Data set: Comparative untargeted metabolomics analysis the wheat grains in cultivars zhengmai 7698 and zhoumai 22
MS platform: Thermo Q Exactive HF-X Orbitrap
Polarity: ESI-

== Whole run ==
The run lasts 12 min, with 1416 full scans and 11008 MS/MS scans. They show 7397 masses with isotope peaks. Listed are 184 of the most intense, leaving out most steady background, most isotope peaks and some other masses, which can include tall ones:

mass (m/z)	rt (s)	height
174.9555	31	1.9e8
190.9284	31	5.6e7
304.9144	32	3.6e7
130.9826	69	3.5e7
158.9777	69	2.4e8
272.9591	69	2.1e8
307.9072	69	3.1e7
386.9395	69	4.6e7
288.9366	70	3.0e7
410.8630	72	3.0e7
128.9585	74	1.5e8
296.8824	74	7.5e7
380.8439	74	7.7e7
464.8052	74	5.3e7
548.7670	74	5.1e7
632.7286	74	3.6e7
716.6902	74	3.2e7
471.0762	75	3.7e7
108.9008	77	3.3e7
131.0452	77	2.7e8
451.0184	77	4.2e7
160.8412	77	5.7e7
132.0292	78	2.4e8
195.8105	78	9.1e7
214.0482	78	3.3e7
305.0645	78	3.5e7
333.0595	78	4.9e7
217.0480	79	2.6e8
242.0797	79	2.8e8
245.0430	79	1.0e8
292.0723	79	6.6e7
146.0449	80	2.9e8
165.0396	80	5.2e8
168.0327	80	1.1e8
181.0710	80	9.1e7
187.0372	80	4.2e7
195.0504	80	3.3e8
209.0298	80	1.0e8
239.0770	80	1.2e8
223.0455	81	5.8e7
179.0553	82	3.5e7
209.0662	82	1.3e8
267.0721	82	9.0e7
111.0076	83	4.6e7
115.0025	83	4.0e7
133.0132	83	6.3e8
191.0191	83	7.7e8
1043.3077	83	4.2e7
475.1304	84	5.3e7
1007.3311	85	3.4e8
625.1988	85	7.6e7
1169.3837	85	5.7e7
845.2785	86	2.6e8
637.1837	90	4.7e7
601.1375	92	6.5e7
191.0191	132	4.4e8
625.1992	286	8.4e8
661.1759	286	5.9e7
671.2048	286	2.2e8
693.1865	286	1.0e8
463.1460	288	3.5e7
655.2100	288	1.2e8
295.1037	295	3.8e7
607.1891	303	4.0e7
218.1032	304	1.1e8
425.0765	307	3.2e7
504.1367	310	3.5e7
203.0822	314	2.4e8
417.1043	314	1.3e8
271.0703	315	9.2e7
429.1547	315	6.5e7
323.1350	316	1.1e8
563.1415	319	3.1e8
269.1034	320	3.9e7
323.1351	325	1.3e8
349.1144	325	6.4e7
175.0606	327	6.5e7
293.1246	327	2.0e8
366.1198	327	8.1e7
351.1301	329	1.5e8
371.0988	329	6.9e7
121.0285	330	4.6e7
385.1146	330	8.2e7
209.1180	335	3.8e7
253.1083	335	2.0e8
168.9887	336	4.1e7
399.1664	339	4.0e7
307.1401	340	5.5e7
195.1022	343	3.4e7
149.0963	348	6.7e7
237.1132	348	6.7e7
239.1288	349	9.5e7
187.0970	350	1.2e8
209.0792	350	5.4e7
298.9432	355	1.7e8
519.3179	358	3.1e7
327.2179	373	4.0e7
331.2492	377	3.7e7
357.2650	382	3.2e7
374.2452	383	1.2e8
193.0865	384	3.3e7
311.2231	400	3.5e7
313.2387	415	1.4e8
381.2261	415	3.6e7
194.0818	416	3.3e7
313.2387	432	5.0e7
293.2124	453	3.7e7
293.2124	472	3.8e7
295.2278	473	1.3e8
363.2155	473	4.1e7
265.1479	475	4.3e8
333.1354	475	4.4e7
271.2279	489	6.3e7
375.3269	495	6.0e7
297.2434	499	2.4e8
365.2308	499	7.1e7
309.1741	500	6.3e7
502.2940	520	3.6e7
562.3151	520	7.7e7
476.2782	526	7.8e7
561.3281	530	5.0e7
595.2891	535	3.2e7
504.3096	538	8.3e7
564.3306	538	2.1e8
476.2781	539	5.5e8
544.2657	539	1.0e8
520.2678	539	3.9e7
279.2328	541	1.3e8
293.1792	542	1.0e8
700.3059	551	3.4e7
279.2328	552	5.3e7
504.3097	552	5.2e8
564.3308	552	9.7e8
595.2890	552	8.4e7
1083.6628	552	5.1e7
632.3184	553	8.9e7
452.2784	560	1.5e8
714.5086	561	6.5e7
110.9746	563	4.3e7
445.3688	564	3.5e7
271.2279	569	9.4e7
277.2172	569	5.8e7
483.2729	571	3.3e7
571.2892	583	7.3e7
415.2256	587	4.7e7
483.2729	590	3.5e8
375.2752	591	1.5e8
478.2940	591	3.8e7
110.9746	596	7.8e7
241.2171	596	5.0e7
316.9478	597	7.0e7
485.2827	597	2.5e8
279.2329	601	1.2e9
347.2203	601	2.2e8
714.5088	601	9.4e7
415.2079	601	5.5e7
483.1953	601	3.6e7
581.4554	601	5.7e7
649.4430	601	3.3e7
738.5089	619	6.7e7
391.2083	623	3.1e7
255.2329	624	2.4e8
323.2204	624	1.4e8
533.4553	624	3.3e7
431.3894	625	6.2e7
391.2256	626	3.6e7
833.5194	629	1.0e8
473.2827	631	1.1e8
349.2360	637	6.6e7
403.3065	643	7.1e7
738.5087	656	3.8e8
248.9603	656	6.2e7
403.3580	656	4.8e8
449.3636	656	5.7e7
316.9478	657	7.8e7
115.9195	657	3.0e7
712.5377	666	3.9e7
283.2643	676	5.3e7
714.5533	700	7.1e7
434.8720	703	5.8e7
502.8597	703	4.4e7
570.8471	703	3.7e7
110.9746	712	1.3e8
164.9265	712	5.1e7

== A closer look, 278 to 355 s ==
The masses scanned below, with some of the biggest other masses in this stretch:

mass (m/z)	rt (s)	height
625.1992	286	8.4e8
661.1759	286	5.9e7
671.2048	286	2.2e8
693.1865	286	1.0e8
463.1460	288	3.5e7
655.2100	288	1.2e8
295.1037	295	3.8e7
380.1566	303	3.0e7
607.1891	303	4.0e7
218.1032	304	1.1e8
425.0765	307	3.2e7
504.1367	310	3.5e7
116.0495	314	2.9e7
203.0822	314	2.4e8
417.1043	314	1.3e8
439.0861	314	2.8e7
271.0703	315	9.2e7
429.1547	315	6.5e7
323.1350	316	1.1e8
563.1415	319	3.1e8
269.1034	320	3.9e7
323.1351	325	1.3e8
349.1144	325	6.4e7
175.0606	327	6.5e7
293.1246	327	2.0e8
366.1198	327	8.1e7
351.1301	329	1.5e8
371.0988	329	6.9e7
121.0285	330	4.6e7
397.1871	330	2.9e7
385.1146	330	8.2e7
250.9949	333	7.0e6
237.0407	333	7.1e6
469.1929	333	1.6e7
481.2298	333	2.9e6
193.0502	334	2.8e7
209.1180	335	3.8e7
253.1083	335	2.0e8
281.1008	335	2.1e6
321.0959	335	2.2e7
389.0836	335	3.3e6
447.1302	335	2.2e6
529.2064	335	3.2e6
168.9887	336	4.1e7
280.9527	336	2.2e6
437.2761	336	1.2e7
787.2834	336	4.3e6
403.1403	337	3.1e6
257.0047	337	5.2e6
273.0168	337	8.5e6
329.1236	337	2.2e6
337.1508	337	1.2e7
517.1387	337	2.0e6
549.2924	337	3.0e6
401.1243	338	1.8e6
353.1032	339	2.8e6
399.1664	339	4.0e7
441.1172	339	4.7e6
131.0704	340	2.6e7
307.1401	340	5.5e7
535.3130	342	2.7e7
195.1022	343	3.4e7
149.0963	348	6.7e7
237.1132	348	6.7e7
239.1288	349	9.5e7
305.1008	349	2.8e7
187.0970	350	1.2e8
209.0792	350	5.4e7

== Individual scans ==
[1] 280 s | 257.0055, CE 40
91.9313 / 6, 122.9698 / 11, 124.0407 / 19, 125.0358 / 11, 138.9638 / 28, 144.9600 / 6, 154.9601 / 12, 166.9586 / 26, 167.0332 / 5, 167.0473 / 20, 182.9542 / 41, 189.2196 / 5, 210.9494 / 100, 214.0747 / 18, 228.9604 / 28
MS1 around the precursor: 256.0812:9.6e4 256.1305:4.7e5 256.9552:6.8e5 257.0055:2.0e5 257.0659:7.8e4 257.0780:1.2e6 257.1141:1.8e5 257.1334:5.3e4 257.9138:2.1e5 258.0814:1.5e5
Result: Likely inorganic or metal-containing ion. The spectrum may be mixed.

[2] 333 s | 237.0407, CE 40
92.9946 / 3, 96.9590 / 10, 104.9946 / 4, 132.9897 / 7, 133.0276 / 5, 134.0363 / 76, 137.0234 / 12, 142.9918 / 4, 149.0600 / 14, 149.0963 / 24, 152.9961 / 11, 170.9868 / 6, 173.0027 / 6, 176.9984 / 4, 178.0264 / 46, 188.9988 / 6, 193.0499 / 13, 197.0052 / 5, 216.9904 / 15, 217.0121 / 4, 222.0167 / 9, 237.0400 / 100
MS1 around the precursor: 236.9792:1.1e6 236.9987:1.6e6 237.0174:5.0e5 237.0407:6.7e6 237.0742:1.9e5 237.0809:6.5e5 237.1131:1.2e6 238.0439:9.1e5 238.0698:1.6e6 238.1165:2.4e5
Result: Fragment formulas: 193.0499 C10H9O4-, 149.0600 C9H9O2-, 137.0234 C7H5O3-, 133.0276 C8H5O2-. Likely formula C11H10O6 ([M-H]-, ion C11H9O6-).

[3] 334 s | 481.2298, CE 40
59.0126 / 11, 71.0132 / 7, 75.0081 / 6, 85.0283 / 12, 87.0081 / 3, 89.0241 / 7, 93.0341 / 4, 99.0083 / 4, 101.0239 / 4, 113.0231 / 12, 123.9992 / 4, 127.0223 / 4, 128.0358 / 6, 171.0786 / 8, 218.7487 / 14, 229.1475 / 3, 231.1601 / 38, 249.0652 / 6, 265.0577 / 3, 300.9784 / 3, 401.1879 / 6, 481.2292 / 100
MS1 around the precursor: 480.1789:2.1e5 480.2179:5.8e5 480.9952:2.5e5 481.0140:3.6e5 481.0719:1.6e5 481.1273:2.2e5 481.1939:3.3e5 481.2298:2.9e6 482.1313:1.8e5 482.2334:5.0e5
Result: Not annotated.

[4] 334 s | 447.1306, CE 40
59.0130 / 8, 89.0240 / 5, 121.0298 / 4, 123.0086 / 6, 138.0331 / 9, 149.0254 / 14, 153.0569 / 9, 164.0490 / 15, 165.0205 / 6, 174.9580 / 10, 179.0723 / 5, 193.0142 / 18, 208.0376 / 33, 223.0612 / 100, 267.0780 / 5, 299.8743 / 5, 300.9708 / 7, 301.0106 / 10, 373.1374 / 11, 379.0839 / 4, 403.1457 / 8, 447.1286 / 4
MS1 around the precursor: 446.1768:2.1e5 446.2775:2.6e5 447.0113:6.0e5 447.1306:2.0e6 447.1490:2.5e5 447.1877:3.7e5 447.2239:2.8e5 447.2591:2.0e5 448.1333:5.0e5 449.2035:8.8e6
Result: Ion formula probably C22H23O10-. This ion alone may not settle the call. The spectrum may be mixed.

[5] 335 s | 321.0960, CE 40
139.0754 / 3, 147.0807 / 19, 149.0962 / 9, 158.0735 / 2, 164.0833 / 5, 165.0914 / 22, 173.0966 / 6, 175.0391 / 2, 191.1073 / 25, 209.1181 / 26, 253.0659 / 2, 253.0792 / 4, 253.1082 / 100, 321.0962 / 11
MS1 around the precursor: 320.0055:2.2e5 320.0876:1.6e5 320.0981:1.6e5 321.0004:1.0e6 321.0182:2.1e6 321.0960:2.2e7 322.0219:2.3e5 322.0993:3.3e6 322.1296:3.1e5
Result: Composition C14H18NaO7-; not identified further. This ion alone may not settle the call.

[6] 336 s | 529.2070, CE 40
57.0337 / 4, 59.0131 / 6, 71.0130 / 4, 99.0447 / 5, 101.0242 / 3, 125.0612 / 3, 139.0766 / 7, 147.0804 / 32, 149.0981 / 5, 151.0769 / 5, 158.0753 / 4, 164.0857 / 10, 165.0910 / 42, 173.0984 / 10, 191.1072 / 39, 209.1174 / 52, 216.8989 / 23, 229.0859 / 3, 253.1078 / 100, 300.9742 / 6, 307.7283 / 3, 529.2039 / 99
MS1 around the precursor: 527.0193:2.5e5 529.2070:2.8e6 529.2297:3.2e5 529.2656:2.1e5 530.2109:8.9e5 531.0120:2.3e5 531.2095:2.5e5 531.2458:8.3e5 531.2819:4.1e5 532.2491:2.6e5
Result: No annotation.

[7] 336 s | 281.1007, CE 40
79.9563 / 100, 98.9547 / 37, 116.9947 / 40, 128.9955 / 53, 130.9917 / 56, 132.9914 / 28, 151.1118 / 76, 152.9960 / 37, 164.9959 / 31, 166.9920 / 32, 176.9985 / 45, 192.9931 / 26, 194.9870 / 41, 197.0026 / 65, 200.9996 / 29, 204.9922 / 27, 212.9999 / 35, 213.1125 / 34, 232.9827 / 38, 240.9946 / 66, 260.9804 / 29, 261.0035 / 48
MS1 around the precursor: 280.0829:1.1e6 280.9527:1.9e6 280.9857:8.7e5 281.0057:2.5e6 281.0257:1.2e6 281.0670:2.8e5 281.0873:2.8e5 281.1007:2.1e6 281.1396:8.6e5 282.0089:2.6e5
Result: Not annotated. The spectrum may be mixed.

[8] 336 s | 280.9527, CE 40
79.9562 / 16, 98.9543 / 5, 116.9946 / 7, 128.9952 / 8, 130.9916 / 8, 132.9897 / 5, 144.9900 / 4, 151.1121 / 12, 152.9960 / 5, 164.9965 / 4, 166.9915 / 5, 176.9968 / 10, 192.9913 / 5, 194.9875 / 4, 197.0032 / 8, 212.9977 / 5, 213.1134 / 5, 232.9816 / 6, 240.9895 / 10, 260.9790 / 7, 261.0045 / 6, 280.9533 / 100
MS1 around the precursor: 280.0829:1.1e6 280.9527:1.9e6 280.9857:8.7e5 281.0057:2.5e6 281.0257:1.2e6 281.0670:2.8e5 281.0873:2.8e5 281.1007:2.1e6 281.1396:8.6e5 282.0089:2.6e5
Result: No confident match or formula. The spectrum may be mixed.

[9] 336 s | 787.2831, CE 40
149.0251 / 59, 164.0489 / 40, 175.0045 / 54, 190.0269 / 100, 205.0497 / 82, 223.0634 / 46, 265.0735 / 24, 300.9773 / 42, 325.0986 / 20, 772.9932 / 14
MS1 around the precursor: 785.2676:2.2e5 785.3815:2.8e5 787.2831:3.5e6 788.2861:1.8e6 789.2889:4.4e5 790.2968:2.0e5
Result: Likely formula C39H48O17 ([M-H]-, ion C39H47O17-).

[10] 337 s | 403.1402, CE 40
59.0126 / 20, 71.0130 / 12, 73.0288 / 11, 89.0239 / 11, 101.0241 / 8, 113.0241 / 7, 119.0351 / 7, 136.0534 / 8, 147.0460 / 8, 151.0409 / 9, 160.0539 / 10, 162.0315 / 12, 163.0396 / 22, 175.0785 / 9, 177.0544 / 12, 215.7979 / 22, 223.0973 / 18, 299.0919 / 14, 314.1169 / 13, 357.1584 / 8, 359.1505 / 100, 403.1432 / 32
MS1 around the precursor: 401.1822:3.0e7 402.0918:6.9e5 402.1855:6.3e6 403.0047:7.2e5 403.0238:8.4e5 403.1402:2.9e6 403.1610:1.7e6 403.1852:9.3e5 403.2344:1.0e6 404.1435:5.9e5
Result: Fragments: 163.0396 C9H7O3-, 59.0126 C2H3O2-. Likely formula C21H24O8 ([M-H]-, ion C21H23O8-). The spectrum may be mixed.

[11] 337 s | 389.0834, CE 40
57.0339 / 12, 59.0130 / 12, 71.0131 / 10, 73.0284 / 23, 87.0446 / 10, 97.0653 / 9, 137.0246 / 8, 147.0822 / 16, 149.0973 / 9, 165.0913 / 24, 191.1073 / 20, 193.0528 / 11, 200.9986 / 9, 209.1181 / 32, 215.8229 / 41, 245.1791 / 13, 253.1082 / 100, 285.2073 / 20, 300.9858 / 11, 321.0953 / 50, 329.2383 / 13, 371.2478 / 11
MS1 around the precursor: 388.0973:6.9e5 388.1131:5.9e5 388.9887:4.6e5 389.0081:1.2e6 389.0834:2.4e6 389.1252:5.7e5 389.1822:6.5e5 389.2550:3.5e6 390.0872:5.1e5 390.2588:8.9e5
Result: Unassigned. The spectrum may be mixed.

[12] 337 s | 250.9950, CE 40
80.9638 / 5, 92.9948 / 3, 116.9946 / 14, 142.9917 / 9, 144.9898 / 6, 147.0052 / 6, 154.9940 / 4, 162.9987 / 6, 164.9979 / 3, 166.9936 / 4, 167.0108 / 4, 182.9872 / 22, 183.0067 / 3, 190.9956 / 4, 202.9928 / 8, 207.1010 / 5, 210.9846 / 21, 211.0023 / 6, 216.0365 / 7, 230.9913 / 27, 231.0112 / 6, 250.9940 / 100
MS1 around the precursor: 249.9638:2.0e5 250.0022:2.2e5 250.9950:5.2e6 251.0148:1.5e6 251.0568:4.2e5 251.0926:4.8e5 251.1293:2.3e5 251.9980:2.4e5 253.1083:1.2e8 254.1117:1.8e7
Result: Ion formula probably C7H2F7O2-. A better scan would help confirm this.

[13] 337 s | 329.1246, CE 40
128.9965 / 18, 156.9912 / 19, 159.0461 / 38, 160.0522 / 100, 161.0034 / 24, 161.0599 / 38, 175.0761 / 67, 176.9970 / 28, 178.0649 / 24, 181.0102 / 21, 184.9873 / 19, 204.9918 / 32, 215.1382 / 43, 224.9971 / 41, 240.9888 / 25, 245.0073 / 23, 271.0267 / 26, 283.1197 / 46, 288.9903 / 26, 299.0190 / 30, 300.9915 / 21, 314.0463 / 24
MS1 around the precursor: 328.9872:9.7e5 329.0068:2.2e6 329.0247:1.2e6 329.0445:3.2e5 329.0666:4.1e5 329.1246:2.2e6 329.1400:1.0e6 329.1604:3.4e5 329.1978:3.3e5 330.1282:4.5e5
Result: Fragments: 175.0761 C11H11O2-, 161.0599 C10H9O2-. Ion formula probably C15H21O8-. The spectrum may be mixed.

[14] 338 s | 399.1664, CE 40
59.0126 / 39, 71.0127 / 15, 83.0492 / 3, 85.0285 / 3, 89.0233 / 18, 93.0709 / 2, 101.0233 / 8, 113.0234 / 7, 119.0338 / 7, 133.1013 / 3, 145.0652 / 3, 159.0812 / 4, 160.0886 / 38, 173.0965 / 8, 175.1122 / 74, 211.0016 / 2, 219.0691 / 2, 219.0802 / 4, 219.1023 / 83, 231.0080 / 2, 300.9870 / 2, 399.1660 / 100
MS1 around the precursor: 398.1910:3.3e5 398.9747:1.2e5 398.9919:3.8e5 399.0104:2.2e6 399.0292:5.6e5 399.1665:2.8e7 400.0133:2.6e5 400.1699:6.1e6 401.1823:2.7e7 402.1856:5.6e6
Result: Precursor loses C6H12O6 to 219.1023.

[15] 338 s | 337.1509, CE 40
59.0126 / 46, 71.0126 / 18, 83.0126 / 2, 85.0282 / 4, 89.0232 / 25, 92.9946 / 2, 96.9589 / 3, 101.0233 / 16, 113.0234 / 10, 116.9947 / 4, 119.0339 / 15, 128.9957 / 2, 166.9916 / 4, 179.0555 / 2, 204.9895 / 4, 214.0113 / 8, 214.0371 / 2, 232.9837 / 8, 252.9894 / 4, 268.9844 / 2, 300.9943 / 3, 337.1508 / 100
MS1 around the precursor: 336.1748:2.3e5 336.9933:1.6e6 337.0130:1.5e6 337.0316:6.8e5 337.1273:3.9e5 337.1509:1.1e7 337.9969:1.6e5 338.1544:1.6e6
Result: Not annotated.

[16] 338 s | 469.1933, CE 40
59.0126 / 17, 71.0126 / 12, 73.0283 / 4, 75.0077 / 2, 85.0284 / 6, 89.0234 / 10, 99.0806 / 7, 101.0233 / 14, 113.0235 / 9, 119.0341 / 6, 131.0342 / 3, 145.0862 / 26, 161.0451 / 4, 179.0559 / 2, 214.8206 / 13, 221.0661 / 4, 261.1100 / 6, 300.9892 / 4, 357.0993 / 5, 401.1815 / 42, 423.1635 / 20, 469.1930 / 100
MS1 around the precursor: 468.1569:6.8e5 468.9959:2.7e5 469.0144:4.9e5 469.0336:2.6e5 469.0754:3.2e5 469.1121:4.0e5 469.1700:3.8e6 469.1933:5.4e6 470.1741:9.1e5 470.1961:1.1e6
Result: Precursor loses C12H20O10 to 145.0862. The spectrum may be mixed.

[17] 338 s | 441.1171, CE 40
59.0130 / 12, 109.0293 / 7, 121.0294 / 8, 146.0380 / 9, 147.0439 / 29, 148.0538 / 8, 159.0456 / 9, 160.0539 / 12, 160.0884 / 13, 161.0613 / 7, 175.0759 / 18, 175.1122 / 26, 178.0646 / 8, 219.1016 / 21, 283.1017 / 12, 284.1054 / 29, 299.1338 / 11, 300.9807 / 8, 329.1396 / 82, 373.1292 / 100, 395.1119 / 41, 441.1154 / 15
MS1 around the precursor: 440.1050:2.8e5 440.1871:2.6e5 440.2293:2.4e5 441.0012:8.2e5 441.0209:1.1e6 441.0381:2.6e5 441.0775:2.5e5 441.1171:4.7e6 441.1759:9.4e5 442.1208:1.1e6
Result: Composition C21H20F3O7-; not identified further. This ion alone may not settle the call.

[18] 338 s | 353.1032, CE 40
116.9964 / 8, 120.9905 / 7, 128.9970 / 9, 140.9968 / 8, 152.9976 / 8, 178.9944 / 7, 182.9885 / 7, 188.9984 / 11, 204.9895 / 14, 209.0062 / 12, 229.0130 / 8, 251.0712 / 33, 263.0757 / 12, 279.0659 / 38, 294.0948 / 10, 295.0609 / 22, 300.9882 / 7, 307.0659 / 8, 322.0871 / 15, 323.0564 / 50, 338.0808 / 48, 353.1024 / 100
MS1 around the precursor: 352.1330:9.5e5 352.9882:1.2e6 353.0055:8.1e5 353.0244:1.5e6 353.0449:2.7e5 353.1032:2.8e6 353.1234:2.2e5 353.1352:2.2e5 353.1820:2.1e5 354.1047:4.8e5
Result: Composition C20H17O6-; not identified further. The spectrum may be mixed.

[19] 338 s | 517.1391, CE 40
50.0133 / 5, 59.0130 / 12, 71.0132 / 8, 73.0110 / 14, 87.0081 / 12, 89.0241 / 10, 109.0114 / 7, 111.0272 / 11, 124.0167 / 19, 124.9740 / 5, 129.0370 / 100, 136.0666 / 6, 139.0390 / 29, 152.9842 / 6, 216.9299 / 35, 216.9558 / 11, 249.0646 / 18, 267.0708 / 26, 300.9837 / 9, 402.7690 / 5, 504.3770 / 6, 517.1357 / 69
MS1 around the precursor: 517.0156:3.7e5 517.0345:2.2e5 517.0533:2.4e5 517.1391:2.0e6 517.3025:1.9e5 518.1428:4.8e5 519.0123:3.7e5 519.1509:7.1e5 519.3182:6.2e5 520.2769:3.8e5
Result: Unknown.

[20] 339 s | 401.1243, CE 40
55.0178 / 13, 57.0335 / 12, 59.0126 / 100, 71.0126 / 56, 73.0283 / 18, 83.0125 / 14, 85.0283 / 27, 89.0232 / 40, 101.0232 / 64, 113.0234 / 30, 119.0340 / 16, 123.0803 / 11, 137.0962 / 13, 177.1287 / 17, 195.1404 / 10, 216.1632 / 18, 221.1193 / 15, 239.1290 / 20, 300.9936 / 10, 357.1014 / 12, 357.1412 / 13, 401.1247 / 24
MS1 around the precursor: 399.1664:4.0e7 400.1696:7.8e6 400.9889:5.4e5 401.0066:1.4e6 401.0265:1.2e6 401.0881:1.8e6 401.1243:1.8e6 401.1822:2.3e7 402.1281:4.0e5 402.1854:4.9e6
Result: Fragment formulas: 101.0232 C4H5O3-, 59.0126 C2H3O2-. Ion formula probably C21H21O8-. The spectrum may be mixed.

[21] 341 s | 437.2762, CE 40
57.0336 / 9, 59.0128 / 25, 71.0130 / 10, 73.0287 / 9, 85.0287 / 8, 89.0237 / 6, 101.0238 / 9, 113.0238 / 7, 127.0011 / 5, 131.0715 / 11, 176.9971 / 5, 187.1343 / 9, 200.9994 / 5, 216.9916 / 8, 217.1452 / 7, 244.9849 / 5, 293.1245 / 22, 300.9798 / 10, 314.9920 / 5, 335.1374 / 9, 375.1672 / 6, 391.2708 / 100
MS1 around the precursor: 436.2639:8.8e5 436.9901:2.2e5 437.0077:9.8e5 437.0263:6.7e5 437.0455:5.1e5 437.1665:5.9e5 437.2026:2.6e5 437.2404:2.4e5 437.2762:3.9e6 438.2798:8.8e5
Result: Not annotated.

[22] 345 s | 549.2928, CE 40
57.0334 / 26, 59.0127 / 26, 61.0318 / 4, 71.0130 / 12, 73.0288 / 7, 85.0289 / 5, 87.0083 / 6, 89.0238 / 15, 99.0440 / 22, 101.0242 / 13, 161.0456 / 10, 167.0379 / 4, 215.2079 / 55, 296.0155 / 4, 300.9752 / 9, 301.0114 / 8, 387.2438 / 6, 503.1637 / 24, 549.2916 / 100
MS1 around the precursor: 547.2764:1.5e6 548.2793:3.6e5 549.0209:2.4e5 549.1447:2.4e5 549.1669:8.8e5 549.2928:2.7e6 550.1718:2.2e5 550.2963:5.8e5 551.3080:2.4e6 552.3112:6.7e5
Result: No confident match or formula.

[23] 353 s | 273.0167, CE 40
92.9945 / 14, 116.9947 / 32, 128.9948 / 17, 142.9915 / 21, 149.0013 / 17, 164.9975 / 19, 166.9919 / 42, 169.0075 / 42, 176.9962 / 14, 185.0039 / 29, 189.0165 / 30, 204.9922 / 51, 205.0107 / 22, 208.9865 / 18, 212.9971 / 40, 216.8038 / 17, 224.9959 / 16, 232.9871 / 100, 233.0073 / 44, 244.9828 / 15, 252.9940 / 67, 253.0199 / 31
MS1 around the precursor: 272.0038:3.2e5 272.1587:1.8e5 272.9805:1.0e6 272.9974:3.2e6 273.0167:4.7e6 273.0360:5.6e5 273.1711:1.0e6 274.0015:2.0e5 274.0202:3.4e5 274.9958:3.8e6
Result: No annotation. The spectrum may be mixed.

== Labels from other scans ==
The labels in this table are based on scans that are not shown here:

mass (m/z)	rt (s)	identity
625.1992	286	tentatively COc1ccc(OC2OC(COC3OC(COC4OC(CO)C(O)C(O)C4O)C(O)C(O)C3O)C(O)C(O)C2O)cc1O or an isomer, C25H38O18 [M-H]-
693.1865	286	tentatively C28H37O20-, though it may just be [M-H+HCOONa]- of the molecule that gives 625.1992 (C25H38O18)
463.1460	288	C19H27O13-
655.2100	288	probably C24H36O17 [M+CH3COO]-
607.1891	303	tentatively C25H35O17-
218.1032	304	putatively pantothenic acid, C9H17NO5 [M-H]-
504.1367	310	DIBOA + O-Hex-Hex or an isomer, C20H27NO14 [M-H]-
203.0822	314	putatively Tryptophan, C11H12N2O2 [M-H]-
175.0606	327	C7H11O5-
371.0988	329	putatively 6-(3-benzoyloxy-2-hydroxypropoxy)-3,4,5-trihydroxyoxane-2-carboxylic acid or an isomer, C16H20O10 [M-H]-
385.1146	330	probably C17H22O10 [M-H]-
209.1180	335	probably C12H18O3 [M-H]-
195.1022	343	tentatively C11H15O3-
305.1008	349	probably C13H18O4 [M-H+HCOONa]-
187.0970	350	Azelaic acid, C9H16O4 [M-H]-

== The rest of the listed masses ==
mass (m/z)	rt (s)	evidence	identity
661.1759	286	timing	probably [M+Cl]- of the molecule that gives 625.1992 (C25H38O18)
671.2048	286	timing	probably [M+HCOO]- of the molecule that gives 625.1992 (C25H38O18)
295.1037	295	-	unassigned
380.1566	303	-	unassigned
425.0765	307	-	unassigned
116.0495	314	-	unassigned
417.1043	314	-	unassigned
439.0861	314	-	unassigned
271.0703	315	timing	probably [M-H+HCOONa]- of the molecule that gives 203.0822 (putatively Tryptophan)
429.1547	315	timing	probably [2M+Na-2H]- of the molecule that gives 203.0822 (putatively Tryptophan)
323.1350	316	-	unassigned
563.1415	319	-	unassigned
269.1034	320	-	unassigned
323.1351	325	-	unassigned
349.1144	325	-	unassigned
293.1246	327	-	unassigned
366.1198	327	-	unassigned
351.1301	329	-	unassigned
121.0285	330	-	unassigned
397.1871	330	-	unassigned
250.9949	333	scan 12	tentatively C7H2F7O2-
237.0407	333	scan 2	probably C11H10O6 [M-H]-
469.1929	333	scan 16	unassigned
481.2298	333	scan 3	unassigned
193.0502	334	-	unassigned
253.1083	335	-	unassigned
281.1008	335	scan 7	unassigned
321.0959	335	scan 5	probably C14H18NaO7-
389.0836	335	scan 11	unassigned
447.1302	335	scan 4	tentatively C22H23O10- (the spectrum may be mixed)
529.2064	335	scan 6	unassigned
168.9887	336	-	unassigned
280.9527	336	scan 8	unassigned
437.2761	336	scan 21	unassigned
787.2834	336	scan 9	probably C39H48O17 [M-H]-
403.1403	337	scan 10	probably C21H24O8 [M-H]- (the spectrum may be mixed)
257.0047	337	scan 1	probably an inorganic or metal-containing ion
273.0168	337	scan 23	unassigned
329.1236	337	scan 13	tentatively C15H21O8- (the spectrum may be mixed)
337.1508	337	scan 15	unassigned
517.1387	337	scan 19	unassigned
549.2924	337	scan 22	unassigned
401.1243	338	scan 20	tentatively C21H21O8- (the spectrum may be mixed)
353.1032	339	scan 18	probably C20H17O6- (the spectrum may be mixed)
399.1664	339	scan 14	unassigned
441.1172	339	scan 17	probably C21H20F3O7-
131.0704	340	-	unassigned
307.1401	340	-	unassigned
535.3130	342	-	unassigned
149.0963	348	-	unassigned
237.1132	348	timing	probably [M-H]- of the molecule that gives 305.1008 (C13H18O4)
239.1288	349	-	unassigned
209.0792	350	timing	probably [M+Na-2H]- of the molecule that gives 187.0970 (Azelaic acid)

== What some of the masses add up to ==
- At 286 s, 3 masses probably come from one molecule, tentatively COc1ccc(OC2OC(COC3OC(COC4OC(CO)C(O)C(O)C4O)C(O)C(O)C3O)C(O)C(O)C2O)cc1O or an isomer (C25H38O18): 625.1992 [M-H]-, 671.2048 [M+HCOO]- and 661.1759 [M+Cl]-.
- At 314 s, 3 masses probably come from one molecule, putatively Tryptophan (C11H12N2O2): 203.0822 [M-H]-, 271.0703 [M-H+HCOONa]- and 429.1547 [2M+Na-2H]-.
- At 349 s, 2 masses probably come from one molecule, C13H18O4: 305.1008 [M-H+HCOONa]- and 237.1132 [M-H]-.
- At 350 s, 2 masses probably come from one molecule, Azelaic acid (C9H16O4): 187.0970 [M-H]- and 209.0792 [M+Na-2H]-.